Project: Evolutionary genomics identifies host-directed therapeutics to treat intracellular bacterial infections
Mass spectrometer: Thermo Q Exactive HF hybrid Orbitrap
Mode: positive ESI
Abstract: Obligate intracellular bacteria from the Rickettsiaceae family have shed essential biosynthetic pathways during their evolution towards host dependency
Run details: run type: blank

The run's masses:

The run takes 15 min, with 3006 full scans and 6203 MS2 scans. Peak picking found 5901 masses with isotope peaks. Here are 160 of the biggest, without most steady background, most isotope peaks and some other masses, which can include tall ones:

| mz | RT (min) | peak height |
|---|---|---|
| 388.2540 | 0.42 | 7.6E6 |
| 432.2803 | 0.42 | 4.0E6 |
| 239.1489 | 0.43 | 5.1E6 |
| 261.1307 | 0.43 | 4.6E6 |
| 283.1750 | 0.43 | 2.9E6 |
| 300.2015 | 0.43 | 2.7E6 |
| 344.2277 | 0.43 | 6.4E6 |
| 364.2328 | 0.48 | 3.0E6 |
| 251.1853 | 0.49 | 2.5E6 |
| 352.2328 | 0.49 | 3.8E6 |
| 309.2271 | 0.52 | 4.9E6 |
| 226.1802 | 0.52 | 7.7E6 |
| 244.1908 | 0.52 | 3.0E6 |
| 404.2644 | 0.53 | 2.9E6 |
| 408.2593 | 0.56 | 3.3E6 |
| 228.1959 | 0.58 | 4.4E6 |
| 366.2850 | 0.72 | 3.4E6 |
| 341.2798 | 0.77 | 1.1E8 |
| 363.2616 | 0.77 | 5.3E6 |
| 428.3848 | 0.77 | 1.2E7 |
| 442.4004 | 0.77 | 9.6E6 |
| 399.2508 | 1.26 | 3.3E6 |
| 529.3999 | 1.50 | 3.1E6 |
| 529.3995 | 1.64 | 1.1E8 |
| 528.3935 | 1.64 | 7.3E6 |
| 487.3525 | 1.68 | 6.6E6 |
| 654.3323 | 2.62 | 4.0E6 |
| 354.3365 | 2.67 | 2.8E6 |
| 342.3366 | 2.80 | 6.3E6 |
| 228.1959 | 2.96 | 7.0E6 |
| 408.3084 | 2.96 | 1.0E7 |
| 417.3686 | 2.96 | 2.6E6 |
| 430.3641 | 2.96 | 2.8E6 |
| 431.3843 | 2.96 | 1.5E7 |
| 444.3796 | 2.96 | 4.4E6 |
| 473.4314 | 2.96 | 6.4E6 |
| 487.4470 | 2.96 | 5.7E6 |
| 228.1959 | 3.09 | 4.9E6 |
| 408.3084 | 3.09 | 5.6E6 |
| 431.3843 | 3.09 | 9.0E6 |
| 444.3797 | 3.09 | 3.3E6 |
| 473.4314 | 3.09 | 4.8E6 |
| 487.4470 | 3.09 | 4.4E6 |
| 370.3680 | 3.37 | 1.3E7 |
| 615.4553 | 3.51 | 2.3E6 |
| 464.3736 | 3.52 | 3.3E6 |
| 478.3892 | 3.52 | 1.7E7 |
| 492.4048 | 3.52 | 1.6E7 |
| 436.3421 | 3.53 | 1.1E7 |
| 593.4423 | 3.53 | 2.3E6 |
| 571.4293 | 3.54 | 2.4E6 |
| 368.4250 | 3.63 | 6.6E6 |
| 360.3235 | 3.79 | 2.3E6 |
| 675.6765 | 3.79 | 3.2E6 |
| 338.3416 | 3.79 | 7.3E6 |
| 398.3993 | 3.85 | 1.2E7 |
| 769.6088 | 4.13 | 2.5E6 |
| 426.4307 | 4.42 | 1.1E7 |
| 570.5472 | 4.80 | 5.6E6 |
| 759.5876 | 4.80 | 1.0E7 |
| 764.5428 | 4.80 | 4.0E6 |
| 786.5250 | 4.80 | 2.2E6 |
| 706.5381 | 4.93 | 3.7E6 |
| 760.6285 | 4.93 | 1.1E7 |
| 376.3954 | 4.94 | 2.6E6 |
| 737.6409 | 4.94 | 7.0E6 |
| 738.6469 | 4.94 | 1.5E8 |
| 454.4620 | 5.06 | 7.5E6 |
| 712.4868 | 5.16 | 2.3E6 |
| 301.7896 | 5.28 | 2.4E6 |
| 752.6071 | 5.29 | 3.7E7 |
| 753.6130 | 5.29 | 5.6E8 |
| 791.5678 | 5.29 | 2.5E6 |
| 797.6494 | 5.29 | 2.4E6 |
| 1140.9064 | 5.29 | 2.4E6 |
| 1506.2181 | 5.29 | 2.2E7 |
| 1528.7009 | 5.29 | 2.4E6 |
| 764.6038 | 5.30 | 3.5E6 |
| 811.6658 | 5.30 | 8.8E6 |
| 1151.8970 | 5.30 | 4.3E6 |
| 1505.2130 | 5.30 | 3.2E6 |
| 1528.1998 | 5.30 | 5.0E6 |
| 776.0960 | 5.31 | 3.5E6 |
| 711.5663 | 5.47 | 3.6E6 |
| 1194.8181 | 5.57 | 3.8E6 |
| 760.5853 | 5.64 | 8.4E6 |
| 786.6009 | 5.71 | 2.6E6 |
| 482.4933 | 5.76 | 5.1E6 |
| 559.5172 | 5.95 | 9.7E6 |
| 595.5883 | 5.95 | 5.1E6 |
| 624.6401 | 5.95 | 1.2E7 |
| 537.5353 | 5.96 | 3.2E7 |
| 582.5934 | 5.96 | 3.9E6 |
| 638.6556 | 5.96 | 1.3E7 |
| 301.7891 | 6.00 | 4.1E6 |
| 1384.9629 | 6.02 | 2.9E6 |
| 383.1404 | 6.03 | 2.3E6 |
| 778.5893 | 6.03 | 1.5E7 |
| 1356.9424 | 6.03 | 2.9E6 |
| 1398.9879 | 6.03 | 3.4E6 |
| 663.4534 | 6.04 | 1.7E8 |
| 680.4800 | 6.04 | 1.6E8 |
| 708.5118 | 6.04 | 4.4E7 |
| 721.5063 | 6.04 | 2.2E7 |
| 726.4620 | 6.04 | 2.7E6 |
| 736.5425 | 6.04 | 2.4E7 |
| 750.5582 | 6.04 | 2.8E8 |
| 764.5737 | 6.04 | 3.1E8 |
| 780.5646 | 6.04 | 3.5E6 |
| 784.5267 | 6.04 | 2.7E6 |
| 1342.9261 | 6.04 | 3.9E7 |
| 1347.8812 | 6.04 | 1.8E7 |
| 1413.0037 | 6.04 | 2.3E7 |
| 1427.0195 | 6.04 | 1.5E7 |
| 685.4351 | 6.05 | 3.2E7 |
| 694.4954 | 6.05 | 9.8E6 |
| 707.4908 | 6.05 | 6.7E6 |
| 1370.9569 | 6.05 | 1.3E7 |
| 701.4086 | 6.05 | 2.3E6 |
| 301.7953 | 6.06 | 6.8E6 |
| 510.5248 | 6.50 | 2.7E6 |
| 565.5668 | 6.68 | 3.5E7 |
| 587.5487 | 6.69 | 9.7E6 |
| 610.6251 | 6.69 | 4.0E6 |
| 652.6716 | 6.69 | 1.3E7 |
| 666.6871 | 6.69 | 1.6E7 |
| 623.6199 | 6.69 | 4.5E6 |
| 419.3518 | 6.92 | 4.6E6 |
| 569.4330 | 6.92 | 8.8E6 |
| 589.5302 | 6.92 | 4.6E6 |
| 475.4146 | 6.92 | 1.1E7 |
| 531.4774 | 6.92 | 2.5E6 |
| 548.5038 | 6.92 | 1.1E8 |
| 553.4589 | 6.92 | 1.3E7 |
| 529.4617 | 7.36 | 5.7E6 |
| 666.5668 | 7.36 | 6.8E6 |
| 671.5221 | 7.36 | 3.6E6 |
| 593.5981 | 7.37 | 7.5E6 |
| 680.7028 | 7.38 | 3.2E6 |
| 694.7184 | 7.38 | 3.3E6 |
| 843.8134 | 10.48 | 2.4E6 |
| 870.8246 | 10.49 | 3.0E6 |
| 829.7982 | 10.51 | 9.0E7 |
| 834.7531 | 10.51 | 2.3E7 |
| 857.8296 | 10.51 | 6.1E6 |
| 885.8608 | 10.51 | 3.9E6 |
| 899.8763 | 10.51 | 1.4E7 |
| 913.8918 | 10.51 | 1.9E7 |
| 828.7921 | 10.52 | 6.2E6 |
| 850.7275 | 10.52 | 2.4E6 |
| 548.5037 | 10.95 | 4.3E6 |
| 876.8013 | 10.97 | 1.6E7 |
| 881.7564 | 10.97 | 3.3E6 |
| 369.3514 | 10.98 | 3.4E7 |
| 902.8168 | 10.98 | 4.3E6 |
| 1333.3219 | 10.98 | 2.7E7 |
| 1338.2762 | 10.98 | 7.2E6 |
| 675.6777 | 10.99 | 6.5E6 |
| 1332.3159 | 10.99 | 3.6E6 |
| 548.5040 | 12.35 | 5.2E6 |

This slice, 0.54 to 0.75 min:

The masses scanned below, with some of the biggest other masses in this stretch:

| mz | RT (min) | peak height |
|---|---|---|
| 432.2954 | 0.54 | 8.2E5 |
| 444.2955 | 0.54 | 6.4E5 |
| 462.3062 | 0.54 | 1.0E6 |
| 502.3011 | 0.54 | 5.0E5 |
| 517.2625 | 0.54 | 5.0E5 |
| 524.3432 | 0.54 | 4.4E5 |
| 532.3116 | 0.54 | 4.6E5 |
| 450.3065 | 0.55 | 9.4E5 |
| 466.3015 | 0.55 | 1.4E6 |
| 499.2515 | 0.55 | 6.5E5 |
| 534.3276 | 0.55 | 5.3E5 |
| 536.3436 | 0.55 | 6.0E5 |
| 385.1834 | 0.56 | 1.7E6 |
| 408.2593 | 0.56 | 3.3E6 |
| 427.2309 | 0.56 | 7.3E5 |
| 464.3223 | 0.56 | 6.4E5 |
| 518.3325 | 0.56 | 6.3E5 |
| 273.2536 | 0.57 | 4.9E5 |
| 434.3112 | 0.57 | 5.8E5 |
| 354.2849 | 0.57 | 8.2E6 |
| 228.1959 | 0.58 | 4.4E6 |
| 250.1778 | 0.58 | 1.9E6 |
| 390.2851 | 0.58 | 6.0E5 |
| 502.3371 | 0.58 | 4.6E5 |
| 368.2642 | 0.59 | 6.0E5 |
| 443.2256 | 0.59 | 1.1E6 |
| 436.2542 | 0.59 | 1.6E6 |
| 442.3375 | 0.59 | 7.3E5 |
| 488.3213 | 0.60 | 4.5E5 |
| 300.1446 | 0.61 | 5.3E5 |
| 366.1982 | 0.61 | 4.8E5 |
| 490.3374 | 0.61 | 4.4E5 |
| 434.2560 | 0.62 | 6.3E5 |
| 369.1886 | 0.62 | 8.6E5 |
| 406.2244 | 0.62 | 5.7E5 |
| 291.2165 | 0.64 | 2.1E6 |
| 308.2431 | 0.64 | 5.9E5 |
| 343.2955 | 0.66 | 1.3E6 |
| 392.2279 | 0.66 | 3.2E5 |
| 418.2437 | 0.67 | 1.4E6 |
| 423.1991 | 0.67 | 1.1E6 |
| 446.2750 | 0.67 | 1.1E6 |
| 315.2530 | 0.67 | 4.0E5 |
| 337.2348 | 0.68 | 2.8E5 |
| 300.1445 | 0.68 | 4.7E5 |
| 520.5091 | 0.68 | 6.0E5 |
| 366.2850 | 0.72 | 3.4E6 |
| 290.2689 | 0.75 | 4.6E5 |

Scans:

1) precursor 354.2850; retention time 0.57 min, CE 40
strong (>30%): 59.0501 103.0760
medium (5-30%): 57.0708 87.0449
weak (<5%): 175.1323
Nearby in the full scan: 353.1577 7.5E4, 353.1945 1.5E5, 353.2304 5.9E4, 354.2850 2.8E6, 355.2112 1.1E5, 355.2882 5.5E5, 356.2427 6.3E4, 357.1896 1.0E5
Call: Likely formula C17H36O6 ([M+NH4]+, ion C17H40NO6+). Likely class: Organooxygen compounds.
Candidates for C17H36O6 [M+NH4]+, with the chance of each:
0.38 CCCCOCCOCCOCOCCOCCOCCCC
0.62 none of these
Fragment ions:
103.0760 = C5H11O2+
87.0449 = C4H7O2+
59.0501 = C3H7O+
57.0708 = C4H9+

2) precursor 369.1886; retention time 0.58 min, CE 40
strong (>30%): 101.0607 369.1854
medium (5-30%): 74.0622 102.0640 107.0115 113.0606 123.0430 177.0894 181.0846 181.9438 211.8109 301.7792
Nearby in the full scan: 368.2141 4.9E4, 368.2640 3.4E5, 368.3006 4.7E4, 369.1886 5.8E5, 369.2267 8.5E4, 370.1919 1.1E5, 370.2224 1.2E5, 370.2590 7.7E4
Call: Fragments with one fitting formula: 113.0606 C6H9O2+, 101.0607 C5H9O2+.

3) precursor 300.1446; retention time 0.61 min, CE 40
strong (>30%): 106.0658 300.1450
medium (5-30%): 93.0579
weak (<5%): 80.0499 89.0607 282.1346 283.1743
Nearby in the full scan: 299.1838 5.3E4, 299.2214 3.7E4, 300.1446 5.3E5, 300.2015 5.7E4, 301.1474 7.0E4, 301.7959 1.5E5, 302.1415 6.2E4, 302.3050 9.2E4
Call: Formula C14H21NO6 ([M+H]+), rings plus double bonds: 5. No structure assigned.
Fragment ions:
300.1450 = C14H22NO6+ (precursor)
282.1346 = C14H20NO5+ (loss of H2O)
106.0658 = C7H8N+
93.0579 = C6H7N+•
89.0607 = C4H9O2+
80.0499 = C5H6N+

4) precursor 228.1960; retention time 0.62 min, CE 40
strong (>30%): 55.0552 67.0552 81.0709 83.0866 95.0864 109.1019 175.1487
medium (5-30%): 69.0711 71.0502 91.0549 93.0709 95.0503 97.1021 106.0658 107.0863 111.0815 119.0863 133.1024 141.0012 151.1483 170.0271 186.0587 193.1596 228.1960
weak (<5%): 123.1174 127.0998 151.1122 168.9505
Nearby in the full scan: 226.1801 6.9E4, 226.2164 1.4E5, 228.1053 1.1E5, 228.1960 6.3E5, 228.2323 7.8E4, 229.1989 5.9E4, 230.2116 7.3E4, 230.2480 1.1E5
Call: Composition C13H26NO2+; not identified further.
Fragment ions:
228.1960 = C13H26NO2+ (precursor)
193.1596 = C13H21O+ (loss of H2O + NH3)
175.1487 = C13H19+ (loss of 2 H2O + NH3)
151.1483 = C11H19+ (loss of C2H7NO2)
151.1122 = C10H15O+
133.1024 = C10H13+
123.1174 = C9H15+
119.0863 = C9H11+
111.0815 = C7H11O+
109.1019 = C8H13+
107.0863 = C8H11+
106.0658 = C7H8N+
97.1021 = C7H13+
95.0864 = C7H11+
95.0503 = C6H7O+
93.0709 = C7H9+
91.0549 = C7H7+
83.0866 = C6H11+
81.0709 = C6H9+
71.0502 = C4H7O+
69.0711 = C5H9+
67.0552 = C5H7+
55.0552 = C4H7+

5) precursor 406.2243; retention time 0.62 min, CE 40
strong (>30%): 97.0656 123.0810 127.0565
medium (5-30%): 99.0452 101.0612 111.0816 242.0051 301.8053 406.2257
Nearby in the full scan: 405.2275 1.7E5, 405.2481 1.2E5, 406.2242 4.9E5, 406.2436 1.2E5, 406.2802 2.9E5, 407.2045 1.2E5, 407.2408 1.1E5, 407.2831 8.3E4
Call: Fragments with one fitting formula: 123.0810 C8H11O+, 111.0816 C7H11O+, 99.0452 C5H7O2+, 97.0656 C6H9O+.

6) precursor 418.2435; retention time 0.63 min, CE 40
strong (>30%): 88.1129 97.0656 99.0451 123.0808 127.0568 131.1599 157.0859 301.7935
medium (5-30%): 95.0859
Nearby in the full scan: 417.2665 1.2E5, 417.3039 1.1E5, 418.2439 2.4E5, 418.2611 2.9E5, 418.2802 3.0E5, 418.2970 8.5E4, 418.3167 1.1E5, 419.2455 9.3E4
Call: Ion formula probably C20H36NO8+. This scan alone may not settle the call. The spectrum may be mixed.
Fragment ions:
123.0808 = C8H11O+
99.0451 = C5H7O2+
97.0656 = C6H9O+
95.0859 = C7H11+
88.1129 = C5H14N+

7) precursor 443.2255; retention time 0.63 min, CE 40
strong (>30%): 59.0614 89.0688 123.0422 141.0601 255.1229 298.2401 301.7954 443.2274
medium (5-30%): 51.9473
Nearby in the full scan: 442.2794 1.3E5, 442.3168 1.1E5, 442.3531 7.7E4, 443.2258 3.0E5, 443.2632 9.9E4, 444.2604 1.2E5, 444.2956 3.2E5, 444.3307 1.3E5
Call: Ion formula probably C20H36NaO9+. This scan alone may not settle the call. Some main peaks are unassigned, so the spectrum may be mixed.

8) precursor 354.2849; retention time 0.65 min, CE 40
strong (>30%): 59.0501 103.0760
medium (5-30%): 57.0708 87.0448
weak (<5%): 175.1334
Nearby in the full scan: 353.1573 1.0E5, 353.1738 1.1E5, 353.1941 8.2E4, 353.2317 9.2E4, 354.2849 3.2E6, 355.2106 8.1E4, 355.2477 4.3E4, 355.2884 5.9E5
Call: Likely formula C17H36O6 ([M+NH4]+, ion C17H40NO6+). Likely class: Organooxygen compounds.
Candidates for C17H36O6 [M+NH4]+, with the chance of each:
0.38 CCCCOCCOCCOCOCCOCCOCCCC
0.62 none of these
Fragment ions:
175.1334 = C9H19O3+
103.0760 = C5H11O2+
87.0448 = C4H7O2+
59.0501 = C3H7O+
57.0708 = C4H9+

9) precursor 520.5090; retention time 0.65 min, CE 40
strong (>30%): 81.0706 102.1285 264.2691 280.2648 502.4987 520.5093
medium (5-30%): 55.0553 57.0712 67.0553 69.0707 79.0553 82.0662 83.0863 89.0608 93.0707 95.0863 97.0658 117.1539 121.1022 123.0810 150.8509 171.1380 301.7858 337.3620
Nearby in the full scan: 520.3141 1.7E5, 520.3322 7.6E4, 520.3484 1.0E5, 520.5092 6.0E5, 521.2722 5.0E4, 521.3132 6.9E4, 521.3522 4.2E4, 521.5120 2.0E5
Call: Lipid: Cer 18:1;O2/16:0 (C34H67NO3, [M+H-H2O]+). Double-bond positions are not determined.
Fragment ions:
520.5093 = C34H66NO2+ (precursor)
280.2648 = C18H34NO+
123.0810 = C8H11O+
121.1022 = C9H13+
102.1285 = C6H16N+
97.0658 = C6H9O+
95.0863 = C7H11+
93.0707 = C7H9+
83.0863 = C6H11+
82.0662 = C5H8N+
81.0706 = C6H9+
79.0553 = C6H7+
69.0707 = C5H9+
67.0553 = C5H7+
57.0712 = C4H9+
55.0553 = C4H7+

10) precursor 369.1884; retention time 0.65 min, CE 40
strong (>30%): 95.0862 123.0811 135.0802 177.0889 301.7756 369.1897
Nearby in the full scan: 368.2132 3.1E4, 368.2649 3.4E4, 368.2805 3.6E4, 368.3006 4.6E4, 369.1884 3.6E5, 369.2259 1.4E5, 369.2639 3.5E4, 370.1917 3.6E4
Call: Likely formula C17H30O7 ([M+Na]+, ion C17H30NaO7+). Another ion of the same compound would help confirm this.
Fragment ions:
369.1897 = C17H30NaO7+ (precursor)
177.0889 = C9H14NaO2+
123.0811 = C8H11O+
95.0862 = C7H11+

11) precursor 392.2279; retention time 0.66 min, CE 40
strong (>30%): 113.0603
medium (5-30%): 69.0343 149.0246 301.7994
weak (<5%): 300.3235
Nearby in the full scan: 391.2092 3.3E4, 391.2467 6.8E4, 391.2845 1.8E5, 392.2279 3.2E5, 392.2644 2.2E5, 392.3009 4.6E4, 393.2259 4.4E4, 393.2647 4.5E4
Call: [M+NH4]+ of C18H30O8; a weak lead is C=C(C)C(=O)OCCOCCOCCOCCOCCOC(=O)C(=C)C or something close to it.
Candidates for C18H30O8 [M+NH4]+, with the chance of each:
0.37 C=C(C)C(=O)OCCOCCOCCOCCOCCOC(=O)C(=C)C
0.63 none of these
Fragment ions:
149.0246 = C8H5O3+
113.0603 = C6H9O2+
69.0343 = C4H5O+

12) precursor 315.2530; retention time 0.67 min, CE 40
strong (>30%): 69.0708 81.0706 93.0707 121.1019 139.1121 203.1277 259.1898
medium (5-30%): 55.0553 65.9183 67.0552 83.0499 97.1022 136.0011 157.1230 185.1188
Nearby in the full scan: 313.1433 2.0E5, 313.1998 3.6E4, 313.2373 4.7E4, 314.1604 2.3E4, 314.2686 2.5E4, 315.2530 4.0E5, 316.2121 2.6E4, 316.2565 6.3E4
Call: [M+H]+ of C18H34O4, probably Dibutyl sebacate, CCCCOC(=O)CCCCCCCCC(=O)OCCCC.
Candidates for C18H34O4 [M+H]+, with the chance of each:
0.88 Dibutyl sebacate, CCCCOC(=O)CCCCCCCCC(=O)OCCCC
0.12 none of these
Fragment ions:
185.1188 = C10H17O3+
157.1230 = C9H17O2+ (*CCCCC(=O)OCCCC)
139.1121 = C9H15O+
121.1019 = C9H13+
97.1022 = C7H13+
93.0707 = C7H9+
83.0499 = C5H7O+
81.0706 = C6H9+
69.0708 = C5H9+
67.0552 = C5H7+
55.0553 = C4H7+

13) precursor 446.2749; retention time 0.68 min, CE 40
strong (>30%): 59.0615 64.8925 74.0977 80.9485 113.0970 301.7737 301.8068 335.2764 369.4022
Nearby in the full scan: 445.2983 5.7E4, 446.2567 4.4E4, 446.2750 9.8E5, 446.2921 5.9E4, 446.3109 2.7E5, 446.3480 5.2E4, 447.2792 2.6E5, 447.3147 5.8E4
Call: Ion formula probably C22H40NO8+. This scan alone may not settle the call. Some main peaks are unassigned, so the spectrum may be mixed.

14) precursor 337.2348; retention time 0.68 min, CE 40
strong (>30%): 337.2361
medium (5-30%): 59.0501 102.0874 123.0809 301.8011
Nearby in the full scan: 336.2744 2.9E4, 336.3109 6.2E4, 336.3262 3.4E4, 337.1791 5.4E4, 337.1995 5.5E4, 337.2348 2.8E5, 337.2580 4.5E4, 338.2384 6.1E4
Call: [M+Na]+ of C18H34O4, probably Dibutyl sebacate, CCCCOC(=O)CCCCCCCCC(=O)OCCCC. Likely class: Fatty Acyls. Another ion of the same compound would help confirm this.
Fragment ions:
337.2361 = C18H34NaO4+ (precursor)
123.0809 = C8H11O+
59.0501 = C3H7O+

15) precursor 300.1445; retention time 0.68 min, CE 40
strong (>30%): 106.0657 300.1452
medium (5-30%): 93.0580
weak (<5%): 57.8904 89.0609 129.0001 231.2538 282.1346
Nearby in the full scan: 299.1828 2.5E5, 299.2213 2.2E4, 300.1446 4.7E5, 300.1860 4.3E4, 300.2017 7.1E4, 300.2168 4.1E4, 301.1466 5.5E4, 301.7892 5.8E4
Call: Formula candidates: C14H22NO6+, score 0.88. The first would be C14H21NO6 as [M+H]+. Under C14H22NO6+: assigned ions: 282.1346 C14H20NO5+, 106.0657 C7H8N+, 89.0609 C4H9O2+.

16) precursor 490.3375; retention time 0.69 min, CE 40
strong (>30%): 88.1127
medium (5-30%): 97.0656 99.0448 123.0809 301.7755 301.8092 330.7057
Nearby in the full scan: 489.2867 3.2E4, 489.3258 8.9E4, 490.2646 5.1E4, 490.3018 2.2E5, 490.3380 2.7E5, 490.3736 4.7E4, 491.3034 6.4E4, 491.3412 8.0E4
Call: Formula candidates: C25H48NO8+, score 0.61. Under C25H48NO8+: assigned product ions: 123.0809 C8H11O+, 99.0448 C5H7O2+, 97.0656 C6H9O+, 88.1127 C5H14N+. The spectrum may be mixed.

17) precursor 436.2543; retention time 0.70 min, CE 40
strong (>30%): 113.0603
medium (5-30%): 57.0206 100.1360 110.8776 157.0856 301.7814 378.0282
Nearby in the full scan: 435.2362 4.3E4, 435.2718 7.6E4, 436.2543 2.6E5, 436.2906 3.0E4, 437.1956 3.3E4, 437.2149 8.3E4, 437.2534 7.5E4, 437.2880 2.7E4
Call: Fragments with one fitting formula: 113.0603 C6H9O2+. Formula candidates: C20H38NO9+, score 0.12.

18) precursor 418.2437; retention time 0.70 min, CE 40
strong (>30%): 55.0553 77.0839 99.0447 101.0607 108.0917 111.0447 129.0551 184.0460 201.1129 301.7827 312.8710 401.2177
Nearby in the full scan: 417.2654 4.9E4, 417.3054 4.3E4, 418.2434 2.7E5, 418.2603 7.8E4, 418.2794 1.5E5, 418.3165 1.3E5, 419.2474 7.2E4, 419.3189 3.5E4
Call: Composition C20H36NO8+; not identified further.
Fragment ions:
201.1129 = C10H17O4+
184.0460 = C4H10NO7+
129.0551 = C6H9O3+
111.0447 = C6H7O2+
101.0607 = C5H9O2+
99.0447 = C5H7O2+
55.0553 = C4H7+

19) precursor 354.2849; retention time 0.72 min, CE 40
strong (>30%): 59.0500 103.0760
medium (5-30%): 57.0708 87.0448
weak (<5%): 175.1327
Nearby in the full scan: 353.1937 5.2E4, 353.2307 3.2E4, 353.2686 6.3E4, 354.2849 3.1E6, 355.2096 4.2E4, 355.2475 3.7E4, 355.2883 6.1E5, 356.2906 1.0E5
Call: Likely formula C17H36O6 ([M+NH4]+, ion C17H40NO6+).
Candidates for C17H36O6 [M+NH4]+, with the chance of each:
0.38 CCCCOCCOCCOCOCCOCCOCCCC
0.62 none of these
Fragment ions:
103.0760 = C5H11O2+
87.0448 = C4H7O2+
59.0500 = C3H7O+
57.0708 = C4H9+

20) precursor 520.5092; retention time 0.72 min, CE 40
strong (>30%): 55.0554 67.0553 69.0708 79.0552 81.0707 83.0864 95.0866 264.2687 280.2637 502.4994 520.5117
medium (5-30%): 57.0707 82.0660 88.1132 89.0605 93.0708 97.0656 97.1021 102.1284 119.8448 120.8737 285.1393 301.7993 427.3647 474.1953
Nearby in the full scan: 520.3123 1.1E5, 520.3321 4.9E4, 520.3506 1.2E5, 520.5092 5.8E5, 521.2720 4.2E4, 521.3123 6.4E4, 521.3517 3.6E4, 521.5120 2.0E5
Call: ceramide; Cer 18:1;O2/16:0; C34H67NO3; [M+H-H2O]+. Double-bond positions are not determined.
Fragment ions:
520.5117 = C34H66NO2+ (precursor)
102.1284 = C6H16N+
97.1021 = C7H13+
97.0656 = C6H9O+
95.0866 = C7H11+
93.0708 = C7H9+
88.1132 = C5H14N+
83.0864 = C6H11+
82.0660 = C5H8N+
81.0707 = C6H9+
79.0552 = C6H7+
69.0708 = C5H9+
67.0553 = C5H7+
57.0707 = C4H9+
55.0554 = C4H7+

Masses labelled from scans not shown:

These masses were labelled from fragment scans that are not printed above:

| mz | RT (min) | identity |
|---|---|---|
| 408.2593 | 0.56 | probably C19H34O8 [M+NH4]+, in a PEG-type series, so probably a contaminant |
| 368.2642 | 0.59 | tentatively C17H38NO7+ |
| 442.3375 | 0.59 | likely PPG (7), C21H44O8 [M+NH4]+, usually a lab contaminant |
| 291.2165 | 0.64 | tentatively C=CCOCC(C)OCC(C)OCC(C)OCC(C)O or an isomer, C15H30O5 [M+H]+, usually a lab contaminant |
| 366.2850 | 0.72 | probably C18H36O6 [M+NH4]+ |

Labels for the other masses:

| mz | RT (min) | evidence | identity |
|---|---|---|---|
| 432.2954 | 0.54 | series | likely an ethoxylated polymer, in a series 44.026 Da apart in neutral mass |
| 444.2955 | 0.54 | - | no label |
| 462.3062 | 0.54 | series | likely an ethoxylated polymer, in a series 44.026 Da apart in neutral mass |
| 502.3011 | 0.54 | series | likely an ethoxylated polymer, in a series 44.026 Da apart in neutral mass |
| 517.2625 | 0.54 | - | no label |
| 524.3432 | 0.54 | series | likely an ethoxylated polymer, in a series 44.026 Da apart in neutral mass |
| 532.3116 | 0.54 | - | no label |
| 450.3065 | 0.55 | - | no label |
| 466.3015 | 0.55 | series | likely an ethoxylated polymer, in a series 44.026 Da apart in neutral mass |
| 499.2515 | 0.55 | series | likely an ethoxylated polymer, in a series 44.026 Da apart in neutral mass |
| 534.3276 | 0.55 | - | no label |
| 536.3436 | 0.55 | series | likely an ethoxylated polymer, in a series 44.026 Da apart in neutral mass |
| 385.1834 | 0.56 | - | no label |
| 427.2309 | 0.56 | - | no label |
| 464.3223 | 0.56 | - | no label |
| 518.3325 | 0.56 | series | likely an ethoxylated polymer, in a series 44.026 Da apart in neutral mass |
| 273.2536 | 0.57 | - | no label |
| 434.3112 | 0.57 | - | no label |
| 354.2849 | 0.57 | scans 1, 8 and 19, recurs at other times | probably C17H36O6 [M+NH4]+ (perhaps background, or a peak's tail) |
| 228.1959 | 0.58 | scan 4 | C13H26NO2+ |
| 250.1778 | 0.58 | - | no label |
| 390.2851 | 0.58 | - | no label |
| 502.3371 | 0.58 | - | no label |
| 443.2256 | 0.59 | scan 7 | tentatively C20H36NaO9+ (the spectrum may be mixed) |
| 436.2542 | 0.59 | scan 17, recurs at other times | no label (perhaps background, or a peak's tail) |
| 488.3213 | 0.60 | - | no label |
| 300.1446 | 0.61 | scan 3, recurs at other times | probably C14H21NO6 [M+H]+ (perhaps background, or a peak's tail) |
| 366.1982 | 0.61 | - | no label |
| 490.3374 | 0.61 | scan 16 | no label |
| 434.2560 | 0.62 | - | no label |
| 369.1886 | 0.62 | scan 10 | probably C17H30O7 [M+Na]+ |
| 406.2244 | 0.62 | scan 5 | no label |
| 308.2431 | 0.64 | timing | probably [M+NH4]+ of the molecule that gives 291.2165 (tentatively C=CCOCC(C)OCC(C)OCC(C)OCC(C)O or an isomer), usually a lab contaminant |
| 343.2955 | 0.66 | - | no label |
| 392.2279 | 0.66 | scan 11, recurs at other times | tentatively C=C(C)C(=O)OCCOCCOCCOCCOCCOC(=O)C(=C)C or an isomer, C18H30O8 [M+NH4]+, usually a lab contaminant (perhaps background, or a peak's tail) |
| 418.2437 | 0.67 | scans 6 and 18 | tentatively C20H36NO8+ (the spectrum may be mixed) |
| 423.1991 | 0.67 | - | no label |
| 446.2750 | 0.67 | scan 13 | tentatively C22H40NO8+ (the spectrum may be mixed) |
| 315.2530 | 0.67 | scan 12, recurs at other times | likely Dibutyl sebacate, C18H34O4 [M+H]+, usually a lab contaminant (perhaps background, or a peak's tail) |
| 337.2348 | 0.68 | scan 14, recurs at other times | likely Dibutyl sebacate, C18H34O4 [M+Na]+, usually a lab contaminant (perhaps background, or a peak's tail) |
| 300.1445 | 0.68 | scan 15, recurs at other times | no label (perhaps background, or a peak's tail) |
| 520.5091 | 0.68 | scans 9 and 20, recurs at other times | Cer 18:1;O2/16:0, C34H67NO3 [M+H-H2O]+ (perhaps background, or a peak's tail) |
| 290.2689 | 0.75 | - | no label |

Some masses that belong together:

- At 0.64 min, 2 masses probably come from one molecule, tentatively C=CCOCC(C)OCC(C)OCC(C)OCC(C)O or an isomer (C15H30O5), usually a lab contaminant: 291.2165 [M+H]+ and 308.2431 [M+NH4]+.